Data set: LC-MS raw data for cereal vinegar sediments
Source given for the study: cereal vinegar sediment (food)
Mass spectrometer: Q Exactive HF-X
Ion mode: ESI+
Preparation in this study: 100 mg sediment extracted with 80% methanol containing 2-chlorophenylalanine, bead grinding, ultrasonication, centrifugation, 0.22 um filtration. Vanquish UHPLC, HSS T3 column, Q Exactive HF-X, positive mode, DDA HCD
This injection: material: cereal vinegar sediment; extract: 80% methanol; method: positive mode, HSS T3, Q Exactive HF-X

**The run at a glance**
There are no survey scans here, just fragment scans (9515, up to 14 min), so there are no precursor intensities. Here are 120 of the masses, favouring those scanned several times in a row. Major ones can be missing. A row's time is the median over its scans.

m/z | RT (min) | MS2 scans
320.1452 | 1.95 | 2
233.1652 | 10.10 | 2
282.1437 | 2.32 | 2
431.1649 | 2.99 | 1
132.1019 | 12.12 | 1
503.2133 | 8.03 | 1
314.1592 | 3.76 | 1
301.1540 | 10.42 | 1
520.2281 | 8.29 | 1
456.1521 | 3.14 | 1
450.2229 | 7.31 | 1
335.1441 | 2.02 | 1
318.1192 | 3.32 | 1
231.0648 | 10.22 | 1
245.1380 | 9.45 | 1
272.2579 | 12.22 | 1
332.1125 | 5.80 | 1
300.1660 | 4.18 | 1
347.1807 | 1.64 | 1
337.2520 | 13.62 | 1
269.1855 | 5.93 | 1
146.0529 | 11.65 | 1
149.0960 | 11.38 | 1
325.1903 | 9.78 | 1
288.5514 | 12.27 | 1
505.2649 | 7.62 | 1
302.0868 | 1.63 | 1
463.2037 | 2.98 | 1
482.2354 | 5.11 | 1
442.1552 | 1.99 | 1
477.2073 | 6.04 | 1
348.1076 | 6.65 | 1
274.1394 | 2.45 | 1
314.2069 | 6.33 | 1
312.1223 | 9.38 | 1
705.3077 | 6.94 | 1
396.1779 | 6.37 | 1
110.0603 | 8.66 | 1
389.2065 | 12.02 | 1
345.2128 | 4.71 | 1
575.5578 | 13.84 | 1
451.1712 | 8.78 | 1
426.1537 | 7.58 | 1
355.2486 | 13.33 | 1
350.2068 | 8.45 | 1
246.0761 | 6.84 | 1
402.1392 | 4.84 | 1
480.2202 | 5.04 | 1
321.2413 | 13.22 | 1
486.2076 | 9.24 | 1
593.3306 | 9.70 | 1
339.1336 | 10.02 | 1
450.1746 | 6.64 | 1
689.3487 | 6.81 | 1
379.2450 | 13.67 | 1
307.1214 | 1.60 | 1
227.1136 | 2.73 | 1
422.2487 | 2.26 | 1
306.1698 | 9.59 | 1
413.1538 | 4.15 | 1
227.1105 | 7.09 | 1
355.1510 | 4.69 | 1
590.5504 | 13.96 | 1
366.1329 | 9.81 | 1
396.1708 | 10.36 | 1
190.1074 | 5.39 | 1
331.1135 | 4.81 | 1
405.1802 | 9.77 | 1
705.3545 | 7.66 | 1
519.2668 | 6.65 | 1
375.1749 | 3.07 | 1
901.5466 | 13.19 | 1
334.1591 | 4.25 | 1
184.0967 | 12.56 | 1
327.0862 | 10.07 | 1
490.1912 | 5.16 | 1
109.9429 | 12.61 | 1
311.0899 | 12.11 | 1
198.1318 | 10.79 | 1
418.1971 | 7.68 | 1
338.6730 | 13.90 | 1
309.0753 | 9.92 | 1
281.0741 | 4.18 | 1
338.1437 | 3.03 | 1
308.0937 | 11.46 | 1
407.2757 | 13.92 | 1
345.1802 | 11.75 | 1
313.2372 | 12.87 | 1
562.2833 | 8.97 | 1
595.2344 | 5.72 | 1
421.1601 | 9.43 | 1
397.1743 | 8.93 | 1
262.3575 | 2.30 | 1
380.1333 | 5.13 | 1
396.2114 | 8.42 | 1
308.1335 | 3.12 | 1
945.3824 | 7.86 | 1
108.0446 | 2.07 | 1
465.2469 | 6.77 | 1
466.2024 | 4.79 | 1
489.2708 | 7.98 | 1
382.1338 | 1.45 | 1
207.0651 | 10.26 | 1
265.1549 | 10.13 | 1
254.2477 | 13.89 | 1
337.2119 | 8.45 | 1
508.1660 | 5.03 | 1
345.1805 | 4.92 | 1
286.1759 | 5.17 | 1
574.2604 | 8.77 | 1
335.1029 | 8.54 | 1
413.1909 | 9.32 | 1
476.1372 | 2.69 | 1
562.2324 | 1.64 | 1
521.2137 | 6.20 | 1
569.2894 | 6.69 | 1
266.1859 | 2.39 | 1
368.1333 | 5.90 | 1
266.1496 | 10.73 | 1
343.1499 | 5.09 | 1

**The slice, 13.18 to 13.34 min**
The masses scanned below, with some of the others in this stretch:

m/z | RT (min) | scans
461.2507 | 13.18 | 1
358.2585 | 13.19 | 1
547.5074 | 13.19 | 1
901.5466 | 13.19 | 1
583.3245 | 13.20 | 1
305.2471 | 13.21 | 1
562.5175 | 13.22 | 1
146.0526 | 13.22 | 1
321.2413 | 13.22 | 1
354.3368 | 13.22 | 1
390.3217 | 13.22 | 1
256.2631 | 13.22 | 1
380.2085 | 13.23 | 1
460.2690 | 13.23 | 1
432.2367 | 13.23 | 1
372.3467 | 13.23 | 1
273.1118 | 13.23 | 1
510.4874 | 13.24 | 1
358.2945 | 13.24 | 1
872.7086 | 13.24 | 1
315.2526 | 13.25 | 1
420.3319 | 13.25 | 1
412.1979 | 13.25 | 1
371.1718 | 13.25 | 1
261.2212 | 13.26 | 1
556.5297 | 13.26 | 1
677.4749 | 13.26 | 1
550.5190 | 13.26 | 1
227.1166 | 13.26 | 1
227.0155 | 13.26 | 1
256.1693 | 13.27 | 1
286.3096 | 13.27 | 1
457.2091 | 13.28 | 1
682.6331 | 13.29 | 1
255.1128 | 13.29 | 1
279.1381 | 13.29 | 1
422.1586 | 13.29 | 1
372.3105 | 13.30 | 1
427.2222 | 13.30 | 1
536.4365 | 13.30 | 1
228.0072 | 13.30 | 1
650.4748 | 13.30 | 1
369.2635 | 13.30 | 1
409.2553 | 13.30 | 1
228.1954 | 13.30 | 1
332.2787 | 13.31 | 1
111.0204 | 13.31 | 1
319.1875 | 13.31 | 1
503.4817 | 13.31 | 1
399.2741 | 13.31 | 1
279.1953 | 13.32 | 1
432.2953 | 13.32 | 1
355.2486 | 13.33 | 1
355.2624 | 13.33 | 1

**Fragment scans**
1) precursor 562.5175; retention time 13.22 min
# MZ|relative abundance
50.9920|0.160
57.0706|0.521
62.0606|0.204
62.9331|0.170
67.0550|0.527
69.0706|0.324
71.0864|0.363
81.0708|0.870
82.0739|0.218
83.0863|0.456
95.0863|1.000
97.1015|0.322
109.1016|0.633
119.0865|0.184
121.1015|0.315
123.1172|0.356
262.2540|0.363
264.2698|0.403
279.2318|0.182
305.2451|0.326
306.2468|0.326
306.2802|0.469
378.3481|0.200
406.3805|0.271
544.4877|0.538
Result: By mass alone: 123.1172 C9H15+, 121.1015 C9H13+, 119.0865 C9H11+, 109.1016 C8H13+, 97.1015 C7H13+, 95.0863 C7H11+, 83.0863 C6H11+, 81.0708 C6H9+, 71.0864 C5H11+, 69.0706 C5H9+, 67.0550 C5H7+, 62.0606 C2H8NO+, 57.0706 C4H9+. Ranked ion formulas (unconfirmed): C36H68NO3+ 0.34. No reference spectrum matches.

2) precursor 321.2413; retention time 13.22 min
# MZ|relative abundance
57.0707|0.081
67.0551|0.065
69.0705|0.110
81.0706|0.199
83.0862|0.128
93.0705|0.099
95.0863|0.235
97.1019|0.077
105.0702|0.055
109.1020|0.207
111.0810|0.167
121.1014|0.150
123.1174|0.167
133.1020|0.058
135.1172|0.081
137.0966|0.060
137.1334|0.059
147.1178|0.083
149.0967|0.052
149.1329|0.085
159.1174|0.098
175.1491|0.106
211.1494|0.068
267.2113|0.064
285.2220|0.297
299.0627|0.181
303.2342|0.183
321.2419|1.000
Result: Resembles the [M+H]+ spectrum of Androstane-3,17-diol (CC12CCC3C(CCC4CC(O)CCC43C)C1CCC2O, m/z 293.2475); the precursor differs by +CO. (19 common, 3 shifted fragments) Likely C20H32O3, observed as [M+H]+. The formula is firmer than the structure.
Peak assignments: 57.0707: C4H9+; 67.0551: C5H7+; 69.0705: C5H9+; 81.0706: C6H9+; 83.0862: C6H11+; 93.0705: C7H9+; 95.0863: C7H11+; 105.0702: C8H9+; 109.1020: C8H13+; 111.0810: C7H11O+; 121.1014: C9H13+; 123.1174: C9H15+; 133.1020: C10H13+; 135.1172: C10H15+; 137.0966: C9H13O+; 137.1334: C10H17+; 147.1178: C11H15+; 149.0967: C10H13O+; 149.1329: C11H17+; 159.1174: C12H15+; 175.1491: C13H19+; 285.2220: C20H29O+; 303.2342: C20H31O2+; 321.2419: C20H33O3+ precursor

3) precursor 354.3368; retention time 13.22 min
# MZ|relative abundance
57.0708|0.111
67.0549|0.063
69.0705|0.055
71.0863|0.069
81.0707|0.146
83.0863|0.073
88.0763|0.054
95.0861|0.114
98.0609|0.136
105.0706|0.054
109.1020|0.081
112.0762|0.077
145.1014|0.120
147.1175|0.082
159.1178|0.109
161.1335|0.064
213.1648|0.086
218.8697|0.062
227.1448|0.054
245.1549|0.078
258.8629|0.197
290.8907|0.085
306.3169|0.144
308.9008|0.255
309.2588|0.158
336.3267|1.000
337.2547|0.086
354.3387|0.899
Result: Ion formula probably C22H44NO2+.
Peak assignments: 57.0708: C4H9+; 67.0549: C5H7+; 69.0705: C5H9+; 71.0863: C5H11+; 81.0707: C6H9+; 83.0863: C6H11+; 88.0763: C4H10NO+; 95.0861: C7H11+; 98.0609: C5H8NO+; 105.0706: C8H9+; 109.1020: C8H13+; 112.0762: C6H10NO+; 145.1014: C11H13+; 147.1175: C11H15+; 159.1178: C12H15+; 161.1335: C12H17+; 306.3169: C21H40N+; 336.3267: C22H42NO+; 354.3387: C22H44NO2+ precursor

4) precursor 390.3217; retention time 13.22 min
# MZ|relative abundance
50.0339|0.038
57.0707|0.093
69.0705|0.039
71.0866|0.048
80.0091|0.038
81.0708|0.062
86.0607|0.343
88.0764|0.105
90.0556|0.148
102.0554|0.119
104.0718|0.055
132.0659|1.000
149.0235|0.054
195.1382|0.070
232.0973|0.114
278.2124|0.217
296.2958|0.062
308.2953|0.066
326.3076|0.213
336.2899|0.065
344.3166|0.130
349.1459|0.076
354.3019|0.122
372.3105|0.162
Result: C21H44NO5+; most likely C21H43NO5 as [M+H]+. No structure assigned.
Structure candidates for C21H43NO5 [M+H]+, most likely first: CCCCCCCCCCCCCCC(O)C(O)C(CO)NC(C)C(=O)O (in silico): 0.18; not listed: 0.82
Peak assignments: 57.0707: C4H9+; 71.0866: C5H11+; 81.0708: C6H9+; 86.0607: C4H8NO+; 88.0764: C4H10NO+; 90.0556: C3H8NO2+; 102.0554: C4H8NO2+; 104.0718: C4H10NO2+; 132.0659: C5H10NO3+; 195.1382: C12H19O2+; 296.2958: C19H38NO+; 308.2953: C20H38NO+; 326.3076: C20H40NO2+; 336.2899: C21H38NO2+; 344.3166: C20H42NO3+; 354.3019: C21H40NO3+

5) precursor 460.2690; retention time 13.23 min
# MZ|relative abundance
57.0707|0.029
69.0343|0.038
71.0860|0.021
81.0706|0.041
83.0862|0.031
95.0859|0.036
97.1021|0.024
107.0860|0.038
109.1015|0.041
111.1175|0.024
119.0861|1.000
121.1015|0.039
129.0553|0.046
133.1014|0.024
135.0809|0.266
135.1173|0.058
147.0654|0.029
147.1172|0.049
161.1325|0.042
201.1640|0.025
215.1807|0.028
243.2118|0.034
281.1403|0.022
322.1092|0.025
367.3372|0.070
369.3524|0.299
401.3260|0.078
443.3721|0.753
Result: By mass alone: 135.1173 C10H15+, 135.0809 C9H11O+, 119.0861 C9H11+. No confident formula. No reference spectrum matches.

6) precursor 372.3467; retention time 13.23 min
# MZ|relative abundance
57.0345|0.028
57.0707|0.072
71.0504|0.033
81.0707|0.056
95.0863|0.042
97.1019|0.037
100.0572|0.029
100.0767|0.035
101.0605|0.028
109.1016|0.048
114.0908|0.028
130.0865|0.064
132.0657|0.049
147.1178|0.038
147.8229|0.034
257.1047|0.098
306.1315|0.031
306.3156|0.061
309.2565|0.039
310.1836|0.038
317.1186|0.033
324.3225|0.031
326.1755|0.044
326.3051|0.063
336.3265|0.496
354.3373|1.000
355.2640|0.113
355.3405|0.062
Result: C22H46NO3+; most likely C22H45NO3 as [M+H]+. No structure assigned.
Peak assignments: 57.0707: C4H9+; 81.0707: C6H9+; 95.0863: C7H11+; 109.1016: C8H13+; 130.0865: C6H12NO2+; 132.0657: C5H10NO3+; 336.3265: C22H42NO+; 354.3373: C22H44NO2+

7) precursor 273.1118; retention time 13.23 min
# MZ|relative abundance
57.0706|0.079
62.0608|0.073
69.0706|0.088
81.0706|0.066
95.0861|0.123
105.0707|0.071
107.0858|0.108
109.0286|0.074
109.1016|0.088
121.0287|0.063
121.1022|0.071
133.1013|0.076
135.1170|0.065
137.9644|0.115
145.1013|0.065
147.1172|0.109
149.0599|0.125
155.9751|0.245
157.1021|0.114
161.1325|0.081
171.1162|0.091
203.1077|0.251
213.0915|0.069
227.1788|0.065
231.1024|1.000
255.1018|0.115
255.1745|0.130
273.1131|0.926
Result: Composition C16H17O4+; not identified further.
Peak assignments: 57.0706: C4H9+; 69.0706: C5H9+; 81.0706: C6H9+; 95.0861: C7H11+; 105.0707: C8H9+; 107.0858: C8H11+; 109.0286: C6H5O2+; 109.1016: C8H13+; 121.0287: C7H5O2+; 121.1022: C9H13+; 133.1013: C10H13+; 145.1013: C11H13+; 149.0599: C9H9O2+; 157.1021: C12H13+; 203.1077: C13H15O2+; 213.0915: C14H13O2+; 231.1024: C14H15O3+; 255.1018: C16H15O3+; 273.1131: C16H17O4+ precursor

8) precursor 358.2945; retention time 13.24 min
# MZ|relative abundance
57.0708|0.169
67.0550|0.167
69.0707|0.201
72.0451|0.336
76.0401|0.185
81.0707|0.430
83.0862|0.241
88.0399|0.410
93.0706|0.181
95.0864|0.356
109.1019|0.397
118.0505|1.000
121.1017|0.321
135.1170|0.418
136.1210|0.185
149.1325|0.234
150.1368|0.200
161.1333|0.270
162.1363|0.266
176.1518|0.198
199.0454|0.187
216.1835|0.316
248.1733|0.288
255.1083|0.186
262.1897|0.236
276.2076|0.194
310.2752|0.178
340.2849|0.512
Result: Ion formula probably C20H40NO4+.
Peak assignments: 57.0708: C4H9+; 67.0550: C5H7+; 69.0707: C5H9+; 72.0451: C3H6NO+; 76.0401: C2H6NO2+; 81.0707: C6H9+; 83.0862: C6H11+; 88.0399: C3H6NO2+; 93.0706: C7H9+; 95.0864: C7H11+; 109.1019: C8H13+; 118.0505: C4H8NO3+; 121.1017: C9H13+; 135.1170: C10H15+; 149.1325: C11H17+; 161.1333: C12H17+; 310.2752: C19H36NO2+; 340.2849: C20H38NO3+

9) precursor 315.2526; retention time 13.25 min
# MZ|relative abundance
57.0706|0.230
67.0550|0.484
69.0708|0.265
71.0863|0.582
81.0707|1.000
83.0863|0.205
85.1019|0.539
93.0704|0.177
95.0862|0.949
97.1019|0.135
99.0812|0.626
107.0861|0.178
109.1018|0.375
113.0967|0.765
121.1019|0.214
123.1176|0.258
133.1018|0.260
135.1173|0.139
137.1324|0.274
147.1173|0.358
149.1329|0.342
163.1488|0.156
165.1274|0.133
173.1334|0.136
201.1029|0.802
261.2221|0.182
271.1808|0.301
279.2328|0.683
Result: C18H35O4+; most likely C18H34O4 as [M+H]+. No structure assigned. Class: Fatty Acyls.
Peak assignments: 57.0706: C4H9+; 67.0550: C5H7+; 69.0708: C5H9+; 71.0863: C5H11+; 81.0707: C6H9+; 83.0863: C6H11+; 85.1019: C6H13+; 93.0704: C7H9+; 95.0862: C7H11+; 97.1019: C7H13+; 99.0812: C6H11O+; 107.0861: C8H11+; 109.1018: C8H13+; 113.0967: C7H13O+; 121.1019: C9H13+; 123.1176: C9H15+; 133.1018: C10H13+; 135.1173: C10H15+; 137.1324: C10H17+; 147.1173: C11H15+; 149.1329: C11H17+; 163.1488: C12H19+; 165.1274: C11H17O+; 173.1334: C13H17+; 261.2221: C18H29O+; 279.2328: C18H31O2+

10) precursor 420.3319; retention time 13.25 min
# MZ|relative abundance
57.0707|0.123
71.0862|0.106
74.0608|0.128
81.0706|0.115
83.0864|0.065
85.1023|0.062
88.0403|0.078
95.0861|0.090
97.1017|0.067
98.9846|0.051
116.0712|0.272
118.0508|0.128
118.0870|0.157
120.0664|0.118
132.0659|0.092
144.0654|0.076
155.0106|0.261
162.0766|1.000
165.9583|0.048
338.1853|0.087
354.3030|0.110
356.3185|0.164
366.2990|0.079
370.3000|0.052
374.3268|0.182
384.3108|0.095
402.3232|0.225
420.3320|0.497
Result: C22H46NO6+; most likely C22H45NO6 as [M+H]+. No structure assigned.
Structure candidates for C22H45NO6 [M+H]+, most likely first: CCCCCCCCCCCCCCC(O)C(O)C(CO)NC(C(=O)O)C(C)O (in silico): 0.18; not listed: 0.82
Peak assignments: 57.0707: C4H9+; 71.0862: C5H11+; 74.0608: C3H8NO+; 81.0706: C6H9+; 83.0864: C6H11+; 85.1023: C6H13+; 88.0403: C3H6NO2+; 95.0861: C7H11+; 97.1017: C7H13+; 116.0712: C5H10NO2+; 118.0508: C4H8NO3+; 118.0870: C5H12NO2+; 120.0664: C4H10NO3+; 132.0659: C5H10NO3+; 144.0654: C6H10NO3+; 162.0766: C6H12NO4+; 354.3030: C21H40NO3+; 356.3185: C21H42NO3+; 374.3268: C21H44NO4+; 402.3232: C22H44NO5+; 420.3320: C22H46NO6+ precursor

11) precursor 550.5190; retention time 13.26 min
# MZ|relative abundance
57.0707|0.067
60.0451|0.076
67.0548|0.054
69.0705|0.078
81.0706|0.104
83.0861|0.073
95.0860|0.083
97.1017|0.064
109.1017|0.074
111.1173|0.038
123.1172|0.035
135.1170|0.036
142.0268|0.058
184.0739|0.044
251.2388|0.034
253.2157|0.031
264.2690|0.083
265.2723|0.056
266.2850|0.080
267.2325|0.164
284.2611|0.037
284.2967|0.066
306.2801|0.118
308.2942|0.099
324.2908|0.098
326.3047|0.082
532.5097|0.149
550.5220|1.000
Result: ceramide; Cer 18:1;O2/17:1; C35H67NO3; [M+H]+.
Peak assignments: 57.0707: C4H9+; 60.0451: C2H6NO+; 67.0548: C5H7+; 69.0705: C5H9+; 81.0706: C6H9+; 83.0861: C6H11+; 95.0860: C7H11+; 97.1017: C7H13+; 109.1017: C8H13+; 111.1173: C8H15+; 123.1172: C9H15+; 135.1170: C10H15+; 251.2388: C17H31O+; 264.2690: C18H34N+; 266.2850: C18H36N+; 267.2325: C17H31O2+; 284.2967: C18H38NO+; 306.2801: C20H36NO+; 324.2908: C20H38NO2+; 532.5097: C35H66NO2+; 550.5220: C35H68NO3+ precursor

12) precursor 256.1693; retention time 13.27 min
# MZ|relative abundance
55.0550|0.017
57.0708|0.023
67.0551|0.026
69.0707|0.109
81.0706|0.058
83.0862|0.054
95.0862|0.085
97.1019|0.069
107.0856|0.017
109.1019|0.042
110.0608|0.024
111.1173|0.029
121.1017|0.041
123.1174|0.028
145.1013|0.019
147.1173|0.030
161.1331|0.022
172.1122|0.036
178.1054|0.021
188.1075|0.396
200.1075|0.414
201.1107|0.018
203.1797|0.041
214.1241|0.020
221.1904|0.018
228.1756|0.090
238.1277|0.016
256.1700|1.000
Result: Composition C17H22NO+; not identified further.
Peak assignments: 57.0708: C4H9+; 67.0551: C5H7+; 69.0707: C5H9+; 81.0706: C6H9+; 83.0862: C6H11+; 95.0862: C7H11+; 97.1019: C7H13+; 107.0856: C8H11+; 109.1019: C8H13+; 110.0608: C6H8NO+; 111.1173: C8H15+; 121.1017: C9H13+; 123.1174: C9H15+; 145.1013: C11H13+; 147.1173: C11H15+; 161.1331: C12H17+; 172.1122: C12H14N+; 188.1075: C12H14NO+; 200.1075: C13H14NO+; 214.1241: C14H16NO+; 228.1756: C16H22N+; 256.1700: C17H22NO+ precursor

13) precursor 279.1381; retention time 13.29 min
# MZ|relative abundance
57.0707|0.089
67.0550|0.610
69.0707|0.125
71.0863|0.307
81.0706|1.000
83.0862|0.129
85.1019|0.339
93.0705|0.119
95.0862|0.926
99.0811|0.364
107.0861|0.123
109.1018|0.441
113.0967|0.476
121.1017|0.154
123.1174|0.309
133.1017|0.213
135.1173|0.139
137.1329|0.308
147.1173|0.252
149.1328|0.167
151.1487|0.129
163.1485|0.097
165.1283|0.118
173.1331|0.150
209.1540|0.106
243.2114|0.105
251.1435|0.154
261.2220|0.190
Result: Composition C19H19O2+; not identified further. This scan alone may not settle the call.
Peak assignments: 57.0707: C4H9+; 67.0550: C5H7+; 69.0707: C5H9+; 71.0863: C5H11+; 81.0706: C6H9+; 83.0862: C6H11+; 93.0705: C7H9+; 95.0862: C7H11+; 99.0811: C6H11O+; 107.0861: C8H11+; 109.1018: C8H13+; 113.0967: C7H13O+; 121.1017: C9H13+; 133.1017: C10H13+; 147.1173: C11H15+; 251.1435: C18H19O+

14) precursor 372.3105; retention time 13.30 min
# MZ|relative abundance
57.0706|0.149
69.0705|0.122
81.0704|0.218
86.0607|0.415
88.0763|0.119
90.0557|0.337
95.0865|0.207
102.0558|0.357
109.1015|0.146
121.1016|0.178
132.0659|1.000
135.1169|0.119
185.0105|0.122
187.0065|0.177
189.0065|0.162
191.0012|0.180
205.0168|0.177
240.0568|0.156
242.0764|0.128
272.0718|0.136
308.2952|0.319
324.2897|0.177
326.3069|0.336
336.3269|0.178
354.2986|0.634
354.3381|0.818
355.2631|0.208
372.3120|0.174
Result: Comes out with scan 4, and the two masses fit one molecule, C21H43NO5, as [M+H]+ there and [M+H-H2O]+ here. The ion is then C21H42NO4+.
Peak assignments: 57.0706: C4H9+; 69.0705: C5H9+; 81.0704: C6H9+; 86.0607: C4H8NO+; 88.0763: C4H10NO+; 90.0557: C3H8NO2+; 95.0865: C7H11+; 102.0558: C4H8NO2+; 109.1015: C8H13+; 121.1016: C9H13+; 132.0659: C5H10NO3+; 135.1169: C10H15+; 308.2952: C20H38NO+; 326.3069: C20H40NO2+; 372.3120: C21H42NO4+ precursor

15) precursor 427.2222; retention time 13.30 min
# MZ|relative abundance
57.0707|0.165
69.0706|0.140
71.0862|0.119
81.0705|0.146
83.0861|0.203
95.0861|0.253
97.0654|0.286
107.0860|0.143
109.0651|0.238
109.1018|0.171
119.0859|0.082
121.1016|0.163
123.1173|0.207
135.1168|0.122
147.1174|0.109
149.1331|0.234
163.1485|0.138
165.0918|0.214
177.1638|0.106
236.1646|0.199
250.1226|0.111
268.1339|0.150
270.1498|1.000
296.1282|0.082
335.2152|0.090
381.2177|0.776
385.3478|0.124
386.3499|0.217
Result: C24H31N2O5+; most likely C24H30N2O5 as [M+H]+. No structure assigned.
Peak assignments: 57.0707: C4H9+; 69.0706: C5H9+; 71.0862: C5H11+; 81.0705: C6H9+; 83.0861: C6H11+; 95.0861: C7H11+; 97.0654: C6H9O+; 107.0860: C8H11+; 109.0651: C7H9O+; 109.1018: C8H13+; 119.0859: C9H11+; 121.1016: C9H13+; 123.1173: C9H15+; 135.1168: C10H15+; 147.1174: C11H15+; 149.1331: C11H17+; 163.1485: C12H19+; 165.0918: C10H13O2+; 177.1638: C13H21+; 236.1646: C14H22NO2+; 268.1339: C17H18NO2+; 270.1498: C17H20NO2+; 381.2177: C23H29N2O3+

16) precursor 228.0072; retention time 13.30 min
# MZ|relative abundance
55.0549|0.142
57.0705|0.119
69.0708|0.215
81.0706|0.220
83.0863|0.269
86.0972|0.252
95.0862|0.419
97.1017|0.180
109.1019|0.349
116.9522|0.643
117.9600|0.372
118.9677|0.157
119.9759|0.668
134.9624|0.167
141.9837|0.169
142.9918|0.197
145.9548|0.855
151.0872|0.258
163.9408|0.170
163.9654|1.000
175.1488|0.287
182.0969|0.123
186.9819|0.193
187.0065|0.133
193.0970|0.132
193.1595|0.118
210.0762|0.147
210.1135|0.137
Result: No confident formula. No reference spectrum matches.

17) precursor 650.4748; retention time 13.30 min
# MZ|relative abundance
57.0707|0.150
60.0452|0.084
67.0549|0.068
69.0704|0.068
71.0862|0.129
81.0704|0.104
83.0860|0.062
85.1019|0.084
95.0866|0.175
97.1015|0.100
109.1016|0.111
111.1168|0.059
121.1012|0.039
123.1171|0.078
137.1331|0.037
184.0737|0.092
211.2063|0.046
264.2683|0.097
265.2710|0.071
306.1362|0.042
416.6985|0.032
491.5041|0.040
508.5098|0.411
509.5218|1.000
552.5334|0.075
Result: Ion formula probably C34H69NO8P+. This scan alone may not settle the call.
Peak assignments: 57.0707: C4H9+; 60.0452: C2H6NO+; 67.0549: C5H7+; 69.0704: C5H9+; 71.0862: C5H11+; 81.0704: C6H9+; 83.0860: C6H11+; 85.1019: C6H13+; 95.0866: C7H11+; 97.1015: C7H13+; 109.1016: C8H13+; 111.1168: C8H15+; 123.1171: C9H15+; 184.0737: C5H15NO4P+; 211.2063: C14H27O+; 508.5098: C33H66NO2+

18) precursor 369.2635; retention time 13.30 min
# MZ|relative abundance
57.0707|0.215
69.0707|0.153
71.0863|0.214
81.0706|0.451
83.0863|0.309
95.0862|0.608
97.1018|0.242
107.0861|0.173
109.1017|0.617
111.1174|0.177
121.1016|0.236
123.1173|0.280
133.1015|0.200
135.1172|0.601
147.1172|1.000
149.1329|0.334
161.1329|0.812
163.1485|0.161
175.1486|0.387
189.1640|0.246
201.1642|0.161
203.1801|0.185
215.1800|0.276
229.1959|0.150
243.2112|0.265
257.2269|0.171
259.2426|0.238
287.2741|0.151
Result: Ranked ion formulas (unconfirmed): C21H37O5+ 0.90. If right, neutral C21H36O5, [M+H]+. If C21H37O5+: assigned ions: 259.2426 C19H31+, 257.2269 C19H29+, 243.2112 C18H27+, 203.1801 C15H23+, 201.1642 C15H21+, 189.1640 C14H21+, 175.1486 C13H19+, 163.1485 C12H19+, 161.1329 C12H17+, 149.1329 C11H17+, 147.1172 C11H15+, 135.1172 C10H15+, 133.1015 C10H13+, 123.1173 C9H15+, 121.1016 C9H13+, 111.1174 C8H15+, 109.1017 C8H13+, 107.0861 C8H11+, 97.1018 C7H13+, 95.0862 C7H11+, 83.0863 C6H11+, 81.0706 C6H9+, 71.0863 C5H11+, 69.0707 C5H9+, 57.0707 C4H9+. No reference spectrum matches.

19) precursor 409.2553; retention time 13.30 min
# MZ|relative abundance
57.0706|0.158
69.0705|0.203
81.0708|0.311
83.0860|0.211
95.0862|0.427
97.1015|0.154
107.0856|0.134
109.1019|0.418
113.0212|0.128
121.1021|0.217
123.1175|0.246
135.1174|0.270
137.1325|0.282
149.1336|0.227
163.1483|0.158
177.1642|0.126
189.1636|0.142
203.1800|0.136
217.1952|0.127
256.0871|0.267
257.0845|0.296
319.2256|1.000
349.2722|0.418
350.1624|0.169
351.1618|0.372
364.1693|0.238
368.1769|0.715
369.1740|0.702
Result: By mass alone: 163.1483 C12H19+, 149.1336 C11H17+, 137.1325 C10H17+, 135.1174 C10H15+, 123.1175 C9H15+, 121.1021 C9H13+, 109.1019 C8H13+, 107.0856 C8H11+, 97.1015 C7H13+, 95.0862 C7H11+, 83.0860 C6H11+, 81.0708 C6H9+, 69.0705 C5H9+, 57.0706 C4H9+. No confident formula. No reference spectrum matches.

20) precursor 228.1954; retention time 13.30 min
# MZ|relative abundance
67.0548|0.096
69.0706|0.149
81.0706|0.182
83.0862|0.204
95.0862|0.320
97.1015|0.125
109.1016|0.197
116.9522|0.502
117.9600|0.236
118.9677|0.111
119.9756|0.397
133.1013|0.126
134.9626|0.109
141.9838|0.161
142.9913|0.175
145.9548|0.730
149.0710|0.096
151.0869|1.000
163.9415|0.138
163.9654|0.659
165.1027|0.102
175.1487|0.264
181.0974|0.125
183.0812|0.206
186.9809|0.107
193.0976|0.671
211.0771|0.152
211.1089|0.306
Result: Ion formula probably C13H26NO2+. Much of the strong signal is not assigned to this ion.

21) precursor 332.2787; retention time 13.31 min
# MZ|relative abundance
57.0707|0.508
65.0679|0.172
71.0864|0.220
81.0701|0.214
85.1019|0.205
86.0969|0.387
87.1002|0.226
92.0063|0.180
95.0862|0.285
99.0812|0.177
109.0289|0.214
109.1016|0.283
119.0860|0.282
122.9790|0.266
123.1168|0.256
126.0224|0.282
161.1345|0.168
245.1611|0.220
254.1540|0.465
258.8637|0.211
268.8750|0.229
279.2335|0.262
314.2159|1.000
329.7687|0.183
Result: Ion formula probably C18H38NO4+. This scan alone may not settle the call.

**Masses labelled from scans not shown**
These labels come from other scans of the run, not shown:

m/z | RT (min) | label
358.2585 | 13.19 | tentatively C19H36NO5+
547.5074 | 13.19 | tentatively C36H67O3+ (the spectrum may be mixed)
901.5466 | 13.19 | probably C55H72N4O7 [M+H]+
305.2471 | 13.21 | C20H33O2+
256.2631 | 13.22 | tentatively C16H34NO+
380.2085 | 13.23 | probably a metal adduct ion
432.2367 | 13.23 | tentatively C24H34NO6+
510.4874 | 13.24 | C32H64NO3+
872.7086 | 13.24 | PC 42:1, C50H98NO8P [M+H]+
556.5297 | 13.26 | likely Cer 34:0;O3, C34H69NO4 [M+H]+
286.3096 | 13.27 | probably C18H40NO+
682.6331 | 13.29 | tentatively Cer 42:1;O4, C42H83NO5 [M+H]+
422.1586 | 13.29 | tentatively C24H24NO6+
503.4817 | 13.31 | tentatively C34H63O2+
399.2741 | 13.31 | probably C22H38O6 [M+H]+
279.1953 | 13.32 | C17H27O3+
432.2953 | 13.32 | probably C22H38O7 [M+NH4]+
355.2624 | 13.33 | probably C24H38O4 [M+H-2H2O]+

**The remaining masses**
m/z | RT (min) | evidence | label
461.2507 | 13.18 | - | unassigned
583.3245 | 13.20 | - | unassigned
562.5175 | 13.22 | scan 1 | unassigned
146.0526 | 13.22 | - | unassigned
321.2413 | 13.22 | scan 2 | probably C20H32O3 [M+H]+
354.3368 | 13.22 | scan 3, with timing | probably [M+H-H2O]+ of the molecule that gives 372.3467 (C22H45NO3)
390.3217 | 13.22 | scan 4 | probably C21H43NO5 [M+H]+
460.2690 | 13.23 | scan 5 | unassigned
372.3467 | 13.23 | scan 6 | probably C22H45NO3 [M+H]+
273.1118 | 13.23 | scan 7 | C16H17O4+
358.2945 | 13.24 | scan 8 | tentatively C20H40NO4+
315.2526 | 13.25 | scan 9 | probably C18H34O4 [M+H]+
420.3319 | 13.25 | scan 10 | probably C22H45NO6 [M+H]+
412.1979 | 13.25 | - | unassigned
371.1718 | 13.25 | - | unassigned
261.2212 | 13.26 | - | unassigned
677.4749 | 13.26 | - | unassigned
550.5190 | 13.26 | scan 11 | Cer 18:1;O2/17:1, C35H67NO3 [M+H]+
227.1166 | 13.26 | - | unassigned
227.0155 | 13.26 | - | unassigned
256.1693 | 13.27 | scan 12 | C17H22NO+
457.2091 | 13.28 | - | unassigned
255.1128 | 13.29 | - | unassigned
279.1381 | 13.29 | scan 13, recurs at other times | probably C19H19O2+ (perhaps background, or a peak's tail)
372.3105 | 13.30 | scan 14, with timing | probably [M+H-H2O]+ of the molecule that gives 390.3217 (C21H43NO5)
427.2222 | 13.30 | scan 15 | probably C24H30N2O5 [M+H]+
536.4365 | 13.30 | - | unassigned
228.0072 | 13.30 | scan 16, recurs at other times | unassigned (perhaps background, or a peak's tail)
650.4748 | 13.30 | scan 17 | tentatively C34H69NO8P+
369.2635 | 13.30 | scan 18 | unassigned
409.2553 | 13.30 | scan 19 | unassigned
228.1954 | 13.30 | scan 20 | tentatively C13H26NO2+ (the spectrum may be mixed)
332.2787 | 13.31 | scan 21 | tentatively C18H38NO4+
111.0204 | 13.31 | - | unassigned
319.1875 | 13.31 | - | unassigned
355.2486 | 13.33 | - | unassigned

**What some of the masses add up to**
- At 13.22 min, 2 masses probably come from one molecule, C21H43NO5: 390.3217 [M+H]+ and 372.3105 [M+H-H2O]+.
- At 13.23 min, 2 masses probably come from one molecule, C22H45NO3: 372.3467 [M+H]+ and 354.3368 [M+H-H2O]+.